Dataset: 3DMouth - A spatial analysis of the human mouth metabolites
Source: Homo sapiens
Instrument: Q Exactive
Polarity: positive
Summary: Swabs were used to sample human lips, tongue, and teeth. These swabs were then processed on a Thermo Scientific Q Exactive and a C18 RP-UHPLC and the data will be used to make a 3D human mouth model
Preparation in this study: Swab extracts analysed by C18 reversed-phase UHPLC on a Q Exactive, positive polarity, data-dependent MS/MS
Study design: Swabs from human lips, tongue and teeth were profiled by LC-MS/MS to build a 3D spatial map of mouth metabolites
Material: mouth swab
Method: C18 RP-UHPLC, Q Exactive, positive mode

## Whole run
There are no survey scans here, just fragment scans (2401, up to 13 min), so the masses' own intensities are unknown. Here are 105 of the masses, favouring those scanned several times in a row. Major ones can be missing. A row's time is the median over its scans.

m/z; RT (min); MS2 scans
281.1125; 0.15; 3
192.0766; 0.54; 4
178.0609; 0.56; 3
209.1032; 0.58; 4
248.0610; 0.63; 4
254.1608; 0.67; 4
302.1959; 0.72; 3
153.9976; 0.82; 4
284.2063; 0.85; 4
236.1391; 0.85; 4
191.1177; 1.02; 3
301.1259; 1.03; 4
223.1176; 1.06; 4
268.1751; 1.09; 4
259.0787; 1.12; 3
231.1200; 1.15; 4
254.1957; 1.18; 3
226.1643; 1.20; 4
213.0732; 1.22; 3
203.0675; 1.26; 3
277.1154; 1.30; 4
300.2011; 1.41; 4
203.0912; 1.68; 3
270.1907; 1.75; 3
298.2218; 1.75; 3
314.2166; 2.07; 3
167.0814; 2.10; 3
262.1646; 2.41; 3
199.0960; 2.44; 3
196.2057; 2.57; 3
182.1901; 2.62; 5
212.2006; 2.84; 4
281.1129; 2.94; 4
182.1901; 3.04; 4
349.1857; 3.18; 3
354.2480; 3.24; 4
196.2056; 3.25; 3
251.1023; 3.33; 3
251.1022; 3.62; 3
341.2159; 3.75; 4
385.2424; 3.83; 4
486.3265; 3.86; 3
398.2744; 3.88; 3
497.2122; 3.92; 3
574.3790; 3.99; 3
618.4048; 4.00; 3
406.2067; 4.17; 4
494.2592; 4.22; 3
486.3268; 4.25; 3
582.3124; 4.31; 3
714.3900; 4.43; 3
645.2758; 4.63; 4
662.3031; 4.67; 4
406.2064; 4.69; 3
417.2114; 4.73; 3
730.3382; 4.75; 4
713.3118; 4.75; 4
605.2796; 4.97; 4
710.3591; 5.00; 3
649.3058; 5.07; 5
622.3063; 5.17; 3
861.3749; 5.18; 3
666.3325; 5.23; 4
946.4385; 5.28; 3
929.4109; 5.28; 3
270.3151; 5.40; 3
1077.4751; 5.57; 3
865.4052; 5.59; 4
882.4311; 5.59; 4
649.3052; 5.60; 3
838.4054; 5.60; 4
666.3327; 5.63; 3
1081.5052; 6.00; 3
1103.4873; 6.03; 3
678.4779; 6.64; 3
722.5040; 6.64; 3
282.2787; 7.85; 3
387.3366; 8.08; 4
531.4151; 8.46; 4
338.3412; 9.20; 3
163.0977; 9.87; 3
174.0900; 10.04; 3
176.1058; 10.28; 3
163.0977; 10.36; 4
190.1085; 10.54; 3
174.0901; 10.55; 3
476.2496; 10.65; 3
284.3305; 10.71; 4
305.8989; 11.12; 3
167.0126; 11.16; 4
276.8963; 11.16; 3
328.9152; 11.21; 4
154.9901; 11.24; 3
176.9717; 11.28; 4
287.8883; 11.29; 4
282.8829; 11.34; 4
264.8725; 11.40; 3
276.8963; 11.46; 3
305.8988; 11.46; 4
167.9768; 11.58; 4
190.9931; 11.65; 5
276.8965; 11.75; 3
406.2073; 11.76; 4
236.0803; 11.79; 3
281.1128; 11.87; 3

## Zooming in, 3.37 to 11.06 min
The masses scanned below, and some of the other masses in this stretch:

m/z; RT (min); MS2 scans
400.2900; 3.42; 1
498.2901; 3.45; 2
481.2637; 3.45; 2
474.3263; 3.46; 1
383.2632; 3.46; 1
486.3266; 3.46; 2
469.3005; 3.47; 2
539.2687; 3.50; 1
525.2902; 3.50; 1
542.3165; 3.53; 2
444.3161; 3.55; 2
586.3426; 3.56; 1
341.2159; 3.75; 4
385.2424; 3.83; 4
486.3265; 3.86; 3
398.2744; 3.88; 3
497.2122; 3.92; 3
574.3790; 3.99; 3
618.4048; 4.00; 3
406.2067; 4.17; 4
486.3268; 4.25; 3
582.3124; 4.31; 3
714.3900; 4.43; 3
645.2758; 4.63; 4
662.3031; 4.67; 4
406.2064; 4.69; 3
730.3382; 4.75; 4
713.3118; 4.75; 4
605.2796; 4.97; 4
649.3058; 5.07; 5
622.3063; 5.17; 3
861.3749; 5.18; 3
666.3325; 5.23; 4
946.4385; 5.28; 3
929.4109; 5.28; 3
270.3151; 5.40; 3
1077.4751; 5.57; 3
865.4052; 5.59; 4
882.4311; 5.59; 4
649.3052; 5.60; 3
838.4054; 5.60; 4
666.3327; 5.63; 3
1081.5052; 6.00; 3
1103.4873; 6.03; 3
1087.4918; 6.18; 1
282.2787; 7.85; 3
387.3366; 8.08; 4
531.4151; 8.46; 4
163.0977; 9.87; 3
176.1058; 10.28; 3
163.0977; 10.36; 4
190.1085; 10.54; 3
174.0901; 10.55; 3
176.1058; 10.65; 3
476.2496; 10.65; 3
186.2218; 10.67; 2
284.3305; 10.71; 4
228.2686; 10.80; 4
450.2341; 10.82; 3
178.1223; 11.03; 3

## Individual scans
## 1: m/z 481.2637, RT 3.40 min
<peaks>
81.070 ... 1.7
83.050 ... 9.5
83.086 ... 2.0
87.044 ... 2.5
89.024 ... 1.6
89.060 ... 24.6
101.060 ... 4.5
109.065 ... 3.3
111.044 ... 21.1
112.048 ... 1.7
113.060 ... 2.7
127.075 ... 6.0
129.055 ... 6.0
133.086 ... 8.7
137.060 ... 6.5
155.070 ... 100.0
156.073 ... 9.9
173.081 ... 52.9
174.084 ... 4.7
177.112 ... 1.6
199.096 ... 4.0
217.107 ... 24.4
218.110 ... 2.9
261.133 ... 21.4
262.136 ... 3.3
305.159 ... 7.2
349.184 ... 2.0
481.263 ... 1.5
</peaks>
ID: C22H41O11+; most likely C22H40O11 as [M+H]+. No structure assigned. Confidence 0.92.
Chance of each structure:
  0.09 O=C1CCCCC(=O)OCCOCCOCCOCCOCCOCCOCCOCCO1 as [M+H]+ (in silico)
  0.04 O=C(CCCCC(=O)OCCOCCOCCOCCO)OCCOCCOCCOCCO as [M+H-H2O]+
  0.87 something else
Assigned peaks:
  83.050: C5H7O+
  89.060: C4H9O2+
  101.060: C5H9O2+
  111.044: C6H7O2+
  127.075: C7H11O2+
  129.055: C6H9O3+
  137.060: C8H9O2+
  173.081: C8H13O4+
  199.096: C10H15O4+
  217.107: C10H17O5+
  261.133: C12H21O6+
  305.159: C14H25O7+
  481.263: C22H41O11+ precursor

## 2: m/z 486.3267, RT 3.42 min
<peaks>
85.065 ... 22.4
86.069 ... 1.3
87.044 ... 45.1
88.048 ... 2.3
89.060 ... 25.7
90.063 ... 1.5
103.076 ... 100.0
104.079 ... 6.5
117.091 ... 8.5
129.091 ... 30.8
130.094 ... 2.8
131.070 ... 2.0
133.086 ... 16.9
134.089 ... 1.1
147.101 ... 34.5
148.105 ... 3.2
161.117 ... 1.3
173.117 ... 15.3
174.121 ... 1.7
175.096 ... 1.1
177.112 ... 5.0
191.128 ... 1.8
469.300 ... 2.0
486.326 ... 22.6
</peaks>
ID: Tentatively C=CCOCCOCCOCCOCCOCCOCCOCCOCCOCCOC (C22H44O10, [M+NH4]+). Confidence 0.61.
Chance of each structure for C22H44O10 [M+NH4]+:
  0.61 C=CCOCCOCCOCCOCCOCCOCCOCCOCCOCCOC
  0.39 something else
Assigned peaks:
  85.065: C5H9O+
  87.044: C4H7O2+
  89.060: C4H9O2+
  103.076: C5H11O2+
  117.091: C6H13O2+
  129.091: C7H13O2+
  147.101: C7H15O3+
  173.117: C9H17O3+
  177.112: C8H17O4+
  486.326: C22H48NO10+ precursor

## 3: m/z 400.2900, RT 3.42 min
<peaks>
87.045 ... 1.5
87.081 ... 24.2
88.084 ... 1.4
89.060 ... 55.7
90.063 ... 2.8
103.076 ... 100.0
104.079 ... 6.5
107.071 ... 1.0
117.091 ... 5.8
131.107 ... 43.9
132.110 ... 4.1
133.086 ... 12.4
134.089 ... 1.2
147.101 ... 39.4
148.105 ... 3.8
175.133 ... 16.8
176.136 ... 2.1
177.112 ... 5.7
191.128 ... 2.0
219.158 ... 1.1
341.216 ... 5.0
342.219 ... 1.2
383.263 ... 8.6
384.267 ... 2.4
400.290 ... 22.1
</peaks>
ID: C18H42NO8+; most likely C18H38O8 as [M+NH4]+. No structure assigned. Confidence 1.00.
Assigned peaks:
  87.081: C5H11O+
  89.060: C4H9O2+
  103.076: C5H11O2+
  117.091: C6H13O2+
  131.107: C7H15O2+
  147.101: C7H15O3+
  175.133: C9H19O3+
  177.112: C8H17O4+
  341.216: C15H33O8+ (C3H9N lost)
  383.263: C18H39O8+ (NH3 lost)
  400.290: C18H42NO8+ precursor

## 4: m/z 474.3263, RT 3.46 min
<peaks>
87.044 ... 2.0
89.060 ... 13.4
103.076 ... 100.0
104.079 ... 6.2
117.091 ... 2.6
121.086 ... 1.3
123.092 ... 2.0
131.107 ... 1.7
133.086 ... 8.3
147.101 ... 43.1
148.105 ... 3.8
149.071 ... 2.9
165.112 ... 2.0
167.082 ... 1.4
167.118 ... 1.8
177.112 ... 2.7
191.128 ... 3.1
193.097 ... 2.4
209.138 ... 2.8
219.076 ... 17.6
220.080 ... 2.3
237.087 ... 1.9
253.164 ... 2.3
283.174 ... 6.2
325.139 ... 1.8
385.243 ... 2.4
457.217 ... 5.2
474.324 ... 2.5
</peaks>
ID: C21H48NO10+; most likely C21H44O10 as [M+NH4]+. No structure assigned. Confidence 0.98.
Assigned peaks:
  89.060: C4H9O2+
  103.076: C5H11O2+
  147.101: C7H15O3+
  283.174: C12H27O7+
  474.324: C21H48NO10+ precursor

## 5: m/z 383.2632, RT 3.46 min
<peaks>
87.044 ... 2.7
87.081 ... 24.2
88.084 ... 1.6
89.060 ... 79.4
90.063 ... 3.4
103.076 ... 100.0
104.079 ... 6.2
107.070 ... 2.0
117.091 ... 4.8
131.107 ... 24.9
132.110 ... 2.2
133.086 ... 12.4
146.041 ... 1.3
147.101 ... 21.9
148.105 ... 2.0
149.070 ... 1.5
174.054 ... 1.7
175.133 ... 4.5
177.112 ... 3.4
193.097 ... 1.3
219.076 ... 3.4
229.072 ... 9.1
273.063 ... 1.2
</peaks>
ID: Elutes with scan 3, and together they fit one molecule, C18H38O8, as [M+NH4]+ there and [M+H]+ here. Tentatively CCCOCCOCCOCCOCCOCCOCCOCCOC (C18H38O8, [M+H]+). Confidence 0.52.
Chance of each structure for C18H38O8 [M+H]+:
  0.52 CCCOCCOCCOCCOCCOCCOCCOCCOC
  0.13 COCCOCCOCCOCCOCCOCCOCCOC(C)C
  0.35 something else
Assigned peaks:
  87.081: C5H11O+
  89.060: C4H9O2+
  103.076: C5H11O2+
  117.091: C6H13O2+
  131.107: C7H15O2+
  147.101: C7H15O3+
  175.133: C9H19O3+

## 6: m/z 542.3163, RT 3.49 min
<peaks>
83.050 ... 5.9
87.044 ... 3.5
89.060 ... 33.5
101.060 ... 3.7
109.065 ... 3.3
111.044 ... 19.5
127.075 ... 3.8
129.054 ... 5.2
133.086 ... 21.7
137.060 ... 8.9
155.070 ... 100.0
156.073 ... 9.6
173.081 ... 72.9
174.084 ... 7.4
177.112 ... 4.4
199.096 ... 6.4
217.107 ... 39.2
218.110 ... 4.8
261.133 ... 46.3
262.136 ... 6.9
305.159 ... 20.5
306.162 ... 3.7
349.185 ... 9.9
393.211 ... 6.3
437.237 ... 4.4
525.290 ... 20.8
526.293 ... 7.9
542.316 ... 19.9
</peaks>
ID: C24H48NO12+; most likely C24H44O12 as [M+NH4]+. No structure assigned. Confidence 0.93.
Assigned peaks:
  83.050: C5H7O+
  89.060: C4H9O2+
  111.044: C6H7O2+
  129.054: C6H9O3+
  137.060: C8H9O2+
  173.081: C8H13O4+
  177.112: C8H17O4+
  199.096: C10H15O4+
  217.107: C10H17O5+
  261.133: C12H21O6+
  305.159: C14H25O7+
  349.185: C16H29O8+
  393.211: C18H33O9+
  437.237: C20H37O10+
  525.290: C24H45O12+ (NH3 lost)
  542.316: C24H48NO12+ precursor

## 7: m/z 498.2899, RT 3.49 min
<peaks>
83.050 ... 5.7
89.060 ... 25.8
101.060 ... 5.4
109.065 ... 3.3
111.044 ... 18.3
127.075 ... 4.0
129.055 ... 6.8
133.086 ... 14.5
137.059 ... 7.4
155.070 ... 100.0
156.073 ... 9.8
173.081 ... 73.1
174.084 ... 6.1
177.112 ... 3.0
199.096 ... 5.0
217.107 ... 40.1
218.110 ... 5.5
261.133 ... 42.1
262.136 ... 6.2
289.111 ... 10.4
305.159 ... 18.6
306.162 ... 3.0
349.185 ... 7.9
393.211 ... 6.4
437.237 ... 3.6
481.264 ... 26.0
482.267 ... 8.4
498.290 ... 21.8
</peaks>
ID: Comes out with scan 1, and the two masses fit one molecule, C22H40O11, as [M+H]+ there and [M+NH4]+ here. So this ion is probably C22H44NO11+.
Assigned peaks:
  83.050: C5H7O+
  89.060: C4H9O2+
  101.060: C5H9O2+
  111.044: C6H7O2+
  127.075: C7H11O2+
  129.055: C6H9O3+
  137.059: C8H9O2+
  173.081: C8H13O4+
  199.096: C10H15O4+
  217.107: C10H17O5+
  261.133: C12H21O6+
  289.111: C9H21O10+
  305.159: C14H25O7+
  349.185: C16H29O8+
  393.211: C18H33O9+
  481.264: C22H41O11+ (NH3 lost)
  498.290: C22H44NO11+ precursor

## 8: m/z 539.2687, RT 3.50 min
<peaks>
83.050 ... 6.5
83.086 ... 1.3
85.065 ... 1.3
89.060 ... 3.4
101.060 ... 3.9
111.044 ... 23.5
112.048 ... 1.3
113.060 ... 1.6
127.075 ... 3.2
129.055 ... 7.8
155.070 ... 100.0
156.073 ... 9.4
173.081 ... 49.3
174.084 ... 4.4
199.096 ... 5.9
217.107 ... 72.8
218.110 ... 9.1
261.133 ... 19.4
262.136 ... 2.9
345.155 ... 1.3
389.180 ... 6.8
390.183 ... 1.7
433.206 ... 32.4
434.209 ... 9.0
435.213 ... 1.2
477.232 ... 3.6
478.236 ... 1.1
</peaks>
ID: C24H43O13+; most likely C24H42O13 as [M+H]+. No structure assigned. Confidence 0.99.
Chance of each structure for C24H42O13 [M+H]+:
  0.13 O=C(CCCCC(=O)OCCOCCOC(=O)CCCCC(=O)OCCOCCO)OCCOCCO (in silico)
  0.87 something else
Assigned peaks:
  83.050: C5H7O+
  111.044: C6H7O2+
  129.055: C6H9O3+
  173.081: C8H13O4+
  199.096: C10H15O4+
  217.107: C10H17O5+
  261.133: C12H21O6+
  389.180: C18H29O9+
  433.206: C20H33O10+

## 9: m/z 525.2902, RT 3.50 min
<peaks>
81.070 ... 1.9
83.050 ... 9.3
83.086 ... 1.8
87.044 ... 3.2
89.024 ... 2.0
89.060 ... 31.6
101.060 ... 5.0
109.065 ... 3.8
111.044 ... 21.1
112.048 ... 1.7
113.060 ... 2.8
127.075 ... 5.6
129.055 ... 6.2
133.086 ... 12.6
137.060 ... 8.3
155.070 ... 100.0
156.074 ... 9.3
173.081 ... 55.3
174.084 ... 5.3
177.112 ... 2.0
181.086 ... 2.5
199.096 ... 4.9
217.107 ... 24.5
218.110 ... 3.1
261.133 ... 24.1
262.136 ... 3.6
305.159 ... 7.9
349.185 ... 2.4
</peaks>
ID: Comes out with scan 6, and the two masses fit one molecule, C24H44O12, as [M+NH4]+ there and [M+H]+ here. So this ion is probably C24H45O12+.
Assigned peaks:
  83.050: C5H7O+
  89.060: C4H9O2+
  101.060: C5H9O2+
  111.044: C6H7O2+
  127.075: C7H11O2+
  129.055: C6H9O3+
  137.060: C8H9O2+
  173.081: C8H13O4+
  199.096: C10H15O4+
  217.107: C10H17O5+
  261.133: C12H21O6+
  305.159: C14H25O7+

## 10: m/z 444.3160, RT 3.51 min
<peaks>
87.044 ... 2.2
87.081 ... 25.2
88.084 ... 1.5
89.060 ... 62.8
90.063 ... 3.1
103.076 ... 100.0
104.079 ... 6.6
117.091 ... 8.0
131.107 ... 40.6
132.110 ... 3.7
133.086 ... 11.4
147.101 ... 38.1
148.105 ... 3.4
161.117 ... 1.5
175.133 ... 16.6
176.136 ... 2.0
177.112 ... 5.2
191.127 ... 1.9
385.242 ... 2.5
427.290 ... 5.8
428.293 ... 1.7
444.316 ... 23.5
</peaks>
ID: C20H46NO9+; most likely C20H42O9 as [M+NH4]+. No structure assigned. Confidence 1.00.
Chance of each structure for C20H42O9 [M+NH4]+:
  0.35 CCCOCCOCCOCCOCCOCCOCCOCCOCCOC
  0.08 COCCOCCOCCOCCOCCOCCOCCOCCOC(C)C
  0.57 something else
Assigned peaks:
  87.081: C5H11O+
  89.060: C4H9O2+
  103.076: C5H11O2+
  117.091: C6H13O2+
  131.107: C7H15O2+
  147.101: C7H15O3+
  175.133: C9H19O3+
  177.112: C8H17O4+
  427.290: C20H43O9+ (NH3 lost)
  444.316: C20H46NO9+ precursor

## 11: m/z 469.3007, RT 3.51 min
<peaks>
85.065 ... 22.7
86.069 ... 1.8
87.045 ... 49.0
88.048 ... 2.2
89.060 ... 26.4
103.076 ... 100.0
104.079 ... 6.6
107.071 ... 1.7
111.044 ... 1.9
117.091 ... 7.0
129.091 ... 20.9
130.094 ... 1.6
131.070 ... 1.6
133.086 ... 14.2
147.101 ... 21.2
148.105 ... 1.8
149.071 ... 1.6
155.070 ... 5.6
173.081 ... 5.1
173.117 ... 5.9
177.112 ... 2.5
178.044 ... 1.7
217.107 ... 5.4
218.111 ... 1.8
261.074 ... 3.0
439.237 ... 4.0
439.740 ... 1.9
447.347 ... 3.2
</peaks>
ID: Elutes with scan 2, and the two masses fit one molecule, C22H44O10, as [M+NH4]+ there and [M+H]+ here. That would make the ion C22H45O10+.
Assigned peaks:
  85.065: C5H9O+
  87.045: C4H7O2+
  89.060: C4H9O2+
  103.076: C5H11O2+
  117.091: C6H13O2+
  129.091: C7H13O2+
  147.101: C7H15O3+
  173.081: C8H13O4+
  173.117: C9H17O3+
  217.107: C10H17O5+

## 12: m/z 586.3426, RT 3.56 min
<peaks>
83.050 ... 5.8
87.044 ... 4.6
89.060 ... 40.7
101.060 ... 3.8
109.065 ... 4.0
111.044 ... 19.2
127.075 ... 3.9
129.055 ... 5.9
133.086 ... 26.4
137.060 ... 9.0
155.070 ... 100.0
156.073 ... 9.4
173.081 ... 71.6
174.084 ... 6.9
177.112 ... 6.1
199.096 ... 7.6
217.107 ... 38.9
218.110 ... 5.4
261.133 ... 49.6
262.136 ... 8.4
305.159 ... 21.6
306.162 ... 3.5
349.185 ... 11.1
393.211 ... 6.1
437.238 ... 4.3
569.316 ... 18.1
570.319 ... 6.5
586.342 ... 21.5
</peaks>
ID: C26H52NO13+; most likely C26H48O13 as [M+NH4]+. No structure assigned. Confidence 0.92.
Assigned peaks:
  83.050: C5H7O+
  87.044: C4H7O2+
  89.060: C4H9O2+
  109.065: C7H9O+
  111.044: C6H7O2+
  129.055: C6H9O3+
  137.060: C8H9O2+
  173.081: C8H13O4+
  177.112: C8H17O4+
  199.096: C10H15O4+
  217.107: C10H17O5+
  261.133: C12H21O6+
  305.159: C14H25O7+
  349.185: C16H29O8+
  393.211: C18H33O9+
  437.238: C20H37O10+
  569.316: C26H49O13+ (NH3 lost)
  586.342: C26H52NO13+ precursor

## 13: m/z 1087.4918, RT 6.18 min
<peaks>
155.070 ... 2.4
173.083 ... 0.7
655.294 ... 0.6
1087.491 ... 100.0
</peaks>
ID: Ion formula probably C50H80NaO24+. Another ion of the same compound would help confirm this. Confidence 0.83.
Assigned peaks:
  173.083: C8H13O4+
  1087.491: C50H80NaO24+ precursor

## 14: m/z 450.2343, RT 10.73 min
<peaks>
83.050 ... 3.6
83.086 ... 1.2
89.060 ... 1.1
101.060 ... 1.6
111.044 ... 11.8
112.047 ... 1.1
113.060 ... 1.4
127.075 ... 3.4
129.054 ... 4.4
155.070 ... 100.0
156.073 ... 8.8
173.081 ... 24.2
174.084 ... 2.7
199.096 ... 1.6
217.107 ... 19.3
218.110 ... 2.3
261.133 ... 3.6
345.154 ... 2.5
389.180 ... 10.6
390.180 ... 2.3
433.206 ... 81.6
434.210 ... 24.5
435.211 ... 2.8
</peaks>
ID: [M+NH4]+ of C20H32O10, probably 1,4,7,14,17,20-hexaoxacyclohexacosane-8,13,21,26-tetrone, O=C1CCCCC(=O)OCCOCCOC(=O)CCCCC(=O)OCCOCCO1. Confidence 0.74. Class: Carboxylic acids and derivatives.
Chance of each structure for C20H32O10 [M+NH4]+:
  0.74 1,4,7,14,17,20-hexaoxacyclohexacosane-8,13,21,26-tetrone, O=C1CCCCC(=O)OCCOCCOC(=O)CCCCC(=O)OCCOCCO1
  0.26 something else
Assigned peaks:
  111.044: C6H7O2+
  129.054: C6H9O3+
  173.081: C8H13O4+
  217.107: C10H17O5+
  389.180: C18H29O9+ (C2H7NO lost)
  433.206: C20H33O10+ (NH3 lost)

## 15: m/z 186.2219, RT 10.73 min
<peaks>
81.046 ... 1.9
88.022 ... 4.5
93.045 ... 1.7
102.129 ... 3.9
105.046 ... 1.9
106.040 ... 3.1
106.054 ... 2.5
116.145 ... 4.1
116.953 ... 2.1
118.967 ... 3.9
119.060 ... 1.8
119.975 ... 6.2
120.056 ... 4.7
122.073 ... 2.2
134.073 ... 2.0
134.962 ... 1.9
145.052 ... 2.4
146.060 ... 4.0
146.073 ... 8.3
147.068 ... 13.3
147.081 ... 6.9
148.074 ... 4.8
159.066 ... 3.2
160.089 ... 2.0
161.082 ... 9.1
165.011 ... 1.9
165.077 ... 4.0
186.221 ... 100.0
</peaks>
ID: Ion formula probably C12H28N+. May be an in-source fragment.

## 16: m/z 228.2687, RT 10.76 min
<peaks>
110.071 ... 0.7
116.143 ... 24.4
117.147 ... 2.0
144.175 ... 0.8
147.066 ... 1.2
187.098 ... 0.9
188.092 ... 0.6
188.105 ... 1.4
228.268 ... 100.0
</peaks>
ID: Ion formula probably C15H34N+. This scan alone may not settle the call. Confidence 0.69.
Assigned peaks:
  116.143: C7H18N+
  228.268: C15H34N+ precursor

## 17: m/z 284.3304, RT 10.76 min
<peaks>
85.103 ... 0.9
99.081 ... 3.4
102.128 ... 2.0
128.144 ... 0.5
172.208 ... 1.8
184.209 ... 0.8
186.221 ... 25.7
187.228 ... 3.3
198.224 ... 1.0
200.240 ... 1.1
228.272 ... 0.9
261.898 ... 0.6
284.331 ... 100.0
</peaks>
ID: Ion formula probably C19H42N+. Confidence 0.77.
Assigned peaks:
  102.128: C6H16N+
  186.221: C12H28N+ (C7H14 lost)
  200.240: C13H30N+ (C6H12 lost)
  284.331: C19H42N+ precursor

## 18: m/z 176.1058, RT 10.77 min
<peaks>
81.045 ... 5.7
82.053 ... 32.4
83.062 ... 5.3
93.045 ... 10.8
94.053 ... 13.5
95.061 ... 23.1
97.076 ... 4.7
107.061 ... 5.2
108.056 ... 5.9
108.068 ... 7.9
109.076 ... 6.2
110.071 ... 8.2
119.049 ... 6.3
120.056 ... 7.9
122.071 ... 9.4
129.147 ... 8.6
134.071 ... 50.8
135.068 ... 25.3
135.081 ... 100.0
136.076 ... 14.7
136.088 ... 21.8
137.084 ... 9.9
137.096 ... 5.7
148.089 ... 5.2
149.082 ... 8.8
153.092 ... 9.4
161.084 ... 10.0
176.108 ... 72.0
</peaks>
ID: Ion formula probably C11H14NO+. This scan alone may not settle the call. Confidence 0.67.
Assigned peaks:
  119.049: C8H7O+ (C3H7N lost)
  135.081: C9H11O+ (C2H3N lost)
  136.076: C8H10NO+ (C3H4 lost)
  137.096: C9H13O+ (C2HN lost)
  176.108: C11H14NO+ precursor

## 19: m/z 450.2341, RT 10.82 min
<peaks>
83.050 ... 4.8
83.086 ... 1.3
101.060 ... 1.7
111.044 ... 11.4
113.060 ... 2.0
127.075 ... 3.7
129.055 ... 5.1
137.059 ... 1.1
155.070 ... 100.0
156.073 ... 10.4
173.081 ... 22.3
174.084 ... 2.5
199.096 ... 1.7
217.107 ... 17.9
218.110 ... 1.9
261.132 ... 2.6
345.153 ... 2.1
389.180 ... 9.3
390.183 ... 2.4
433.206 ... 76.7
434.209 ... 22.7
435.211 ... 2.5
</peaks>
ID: [M+NH4]+ of C20H32O10, probably 1,4,7,14,17,20-hexaoxacyclohexacosane-8,13,21,26-tetrone, O=C1CCCCC(=O)OCCOCCOC(=O)CCCCC(=O)OCCOCCO1. Confidence 0.74.
Chance of each structure for C20H32O10 [M+NH4]+:
  0.74 1,4,7,14,17,20-hexaoxacyclohexacosane-8,13,21,26-tetrone, O=C1CCCCC(=O)OCCOCCOC(=O)CCCCC(=O)OCCOCCO1
  0.26 something else
Assigned peaks:
  83.050: C5H7O+
  111.044: C6H7O2+
  129.055: C6H9O3+
  173.081: C8H13O4+
  217.107: C10H17O5+
  389.180: C18H29O9+ (C2H7NO lost)
  433.206: C20H33O10+ (NH3 lost)

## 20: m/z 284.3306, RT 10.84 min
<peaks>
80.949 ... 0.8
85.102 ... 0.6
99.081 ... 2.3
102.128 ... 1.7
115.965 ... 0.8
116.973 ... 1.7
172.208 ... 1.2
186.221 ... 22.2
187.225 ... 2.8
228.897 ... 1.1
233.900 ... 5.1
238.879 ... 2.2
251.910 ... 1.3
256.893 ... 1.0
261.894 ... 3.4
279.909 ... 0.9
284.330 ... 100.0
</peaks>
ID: Ion formula probably C19H42N+. This scan alone may not settle the call. Confidence 0.74.
Assigned peaks:
  102.128: C6H16N+
  172.208: C11H26N+
  186.221: C12H28N+ (C7H14 lost)
  284.330: C19H42N+ precursor

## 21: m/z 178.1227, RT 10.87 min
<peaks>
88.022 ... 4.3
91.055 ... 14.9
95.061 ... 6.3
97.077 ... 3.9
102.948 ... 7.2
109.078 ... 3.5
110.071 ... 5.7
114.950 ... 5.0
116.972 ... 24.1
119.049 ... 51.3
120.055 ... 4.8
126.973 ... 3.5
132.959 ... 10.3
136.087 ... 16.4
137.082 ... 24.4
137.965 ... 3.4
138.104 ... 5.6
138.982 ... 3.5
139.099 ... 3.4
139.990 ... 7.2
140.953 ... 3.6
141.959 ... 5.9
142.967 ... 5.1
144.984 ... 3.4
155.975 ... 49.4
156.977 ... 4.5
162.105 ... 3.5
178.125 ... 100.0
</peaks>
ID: Ion formula probably C11H16NO+. Confidence 0.76.
Chance of each structure for C11H16NO [M]+:
  0.15 (2-formylphenyl)methyl-trimethylazanium, C[N+](C)(C)Cc1ccccc1C=O
  0.06 (3-formylphenyl)methyl-trimethylazanium, C[N+](C)(C)Cc1cccc(C=O)c1
  0.79 something else
Assigned peaks:
  91.055: C7H7+ (C4H9NO lost)
  119.049: C8H7O+ (C3H9N lost)
  178.125: C11H16NO+ precursor

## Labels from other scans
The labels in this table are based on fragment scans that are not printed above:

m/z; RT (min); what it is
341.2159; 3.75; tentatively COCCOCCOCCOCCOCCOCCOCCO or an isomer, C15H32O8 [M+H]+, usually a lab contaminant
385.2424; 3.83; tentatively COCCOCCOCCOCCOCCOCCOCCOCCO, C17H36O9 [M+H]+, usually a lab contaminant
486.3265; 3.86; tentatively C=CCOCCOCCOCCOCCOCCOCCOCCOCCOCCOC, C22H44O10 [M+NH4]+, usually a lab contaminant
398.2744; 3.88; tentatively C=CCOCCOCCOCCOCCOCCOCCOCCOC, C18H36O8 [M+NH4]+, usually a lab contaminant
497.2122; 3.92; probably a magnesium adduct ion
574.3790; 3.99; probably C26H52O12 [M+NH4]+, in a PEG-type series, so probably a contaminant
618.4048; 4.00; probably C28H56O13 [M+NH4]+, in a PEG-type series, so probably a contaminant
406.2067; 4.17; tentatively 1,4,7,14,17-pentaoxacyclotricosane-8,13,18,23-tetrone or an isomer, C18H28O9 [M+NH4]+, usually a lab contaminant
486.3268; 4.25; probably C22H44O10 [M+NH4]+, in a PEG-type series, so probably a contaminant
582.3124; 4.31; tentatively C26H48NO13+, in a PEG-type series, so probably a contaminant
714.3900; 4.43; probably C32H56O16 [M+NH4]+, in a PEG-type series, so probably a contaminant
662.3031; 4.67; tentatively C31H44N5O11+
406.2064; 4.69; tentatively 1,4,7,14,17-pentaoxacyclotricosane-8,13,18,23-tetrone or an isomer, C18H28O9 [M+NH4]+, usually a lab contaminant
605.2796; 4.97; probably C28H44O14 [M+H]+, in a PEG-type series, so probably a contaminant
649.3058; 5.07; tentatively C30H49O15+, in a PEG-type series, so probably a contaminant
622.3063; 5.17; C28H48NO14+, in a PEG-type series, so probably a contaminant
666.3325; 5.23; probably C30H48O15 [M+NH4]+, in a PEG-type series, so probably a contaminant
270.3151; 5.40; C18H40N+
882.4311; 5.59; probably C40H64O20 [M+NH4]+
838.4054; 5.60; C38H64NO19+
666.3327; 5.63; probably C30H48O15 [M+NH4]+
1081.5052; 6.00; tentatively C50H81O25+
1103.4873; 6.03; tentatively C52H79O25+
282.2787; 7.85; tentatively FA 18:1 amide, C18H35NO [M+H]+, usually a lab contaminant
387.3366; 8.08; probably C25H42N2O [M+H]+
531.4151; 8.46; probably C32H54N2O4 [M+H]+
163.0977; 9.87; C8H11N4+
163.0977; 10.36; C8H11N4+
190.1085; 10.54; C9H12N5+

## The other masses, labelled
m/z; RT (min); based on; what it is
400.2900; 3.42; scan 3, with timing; probably [M+NH4]+ of the molecule that gives 383.2632 (tentatively CCCOCCOCCOCCOCCOCCOCCOCCOC), usually a lab contaminant
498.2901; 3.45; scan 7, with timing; probably [M+NH4]+ of the molecule that gives 481.2637 (C22H40O11), in a PEG-type series, so probably a contaminant
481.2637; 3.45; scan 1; probably C22H40O11 [M+H]+, in a PEG-type series, so probably a contaminant
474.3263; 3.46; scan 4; probably C21H44O10 [M+NH4]+
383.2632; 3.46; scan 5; tentatively CCCOCCOCCOCCOCCOCCOCCOCCOC, C18H38O8 [M+H]+, usually a lab contaminant
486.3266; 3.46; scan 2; tentatively C=CCOCCOCCOCCOCCOCCOCCOCCOCCOCCOC, C22H44O10 [M+NH4]+, usually a lab contaminant
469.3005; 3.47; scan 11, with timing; probably [M+H]+ of the molecule that gives 486.3266 (tentatively C=CCOCCOCCOCCOCCOCCOCCOCCOCCOCCOC), usually a lab contaminant
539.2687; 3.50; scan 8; probably C24H42O13 [M+H]+
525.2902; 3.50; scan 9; probably C24H44O12 [M+H]+, in a PEG-type series, so probably a contaminant
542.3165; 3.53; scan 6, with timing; probably [M+NH4]+ of the molecule that gives 525.2902 (C24H44O12), in a PEG-type series, so probably a contaminant
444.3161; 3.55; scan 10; probably C20H42O9 [M+NH4]+, in a PEG-type series, so probably a contaminant
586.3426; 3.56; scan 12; probably C26H48O13 [M+NH4]+, in a PEG-type series, so probably a contaminant
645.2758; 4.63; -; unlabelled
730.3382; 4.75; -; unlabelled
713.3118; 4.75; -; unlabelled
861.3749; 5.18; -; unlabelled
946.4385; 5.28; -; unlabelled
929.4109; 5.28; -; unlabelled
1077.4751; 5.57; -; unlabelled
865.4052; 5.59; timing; probably [M+H]+ of the molecule that gives 882.4311 (C40H64O20)
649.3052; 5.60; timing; probably [M+H]+ of the molecule that gives 666.3327 (C30H48O15)
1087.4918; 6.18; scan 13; tentatively C50H80NaO24+
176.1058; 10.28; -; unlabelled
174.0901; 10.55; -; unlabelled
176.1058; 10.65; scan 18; tentatively C11H14NO+
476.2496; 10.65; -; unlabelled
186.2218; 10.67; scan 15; tentatively C12H28N+
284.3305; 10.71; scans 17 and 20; tentatively C19H42N+
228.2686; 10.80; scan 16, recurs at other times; tentatively C15H34N+ (perhaps background, or a peak's tail)
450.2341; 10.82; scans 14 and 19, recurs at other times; likely 1,4,7,14,17,20-hexaoxacyclohexacosane-8,13,21,26-tetrone, C20H32O10 [M+NH4]+, usually a lab contaminant (perhaps background, or a peak's tail)
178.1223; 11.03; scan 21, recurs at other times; tentatively C11H16NO+ (perhaps background, or a peak's tail)

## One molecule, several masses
- At 3.45 min, 2 masses probably come from one molecule, C22H40O11, in a PEG-type series, so probably a contaminant: 481.2637 [M+H]+ and 498.2901 [M+NH4]+.
- At 3.46 min, 2 masses probably come from one molecule, tentatively CCCOCCOCCOCCOCCOCCOCCOCCOC (C18H38O8), usually a lab contaminant: 383.2632 [M+H]+ and 400.2900 [M+NH4]+.
- At 3.46 min, 2 masses probably come from one molecule, tentatively C=CCOCCOCCOCCOCCOCCOCCOCCOCCOCCOC (C22H44O10), usually a lab contaminant: 486.3266 [M+NH4]+ and 469.3005 [M+H]+.
- At 3.50 min, 2 masses probably come from one molecule, C24H44O12, in a PEG-type series, so probably a contaminant: 525.2902 [M+H]+ and 542.3165 [M+NH4]+.
- At 5.59 min, 2 masses probably come from one molecule, C40H64O20: 882.4311 [M+NH4]+ and 865.4052 [M+H]+.
- At 5.63 min, 2 masses probably come from one molecule, C30H48O15: 666.3327 [M+NH4]+ and 649.3052 [M+H]+.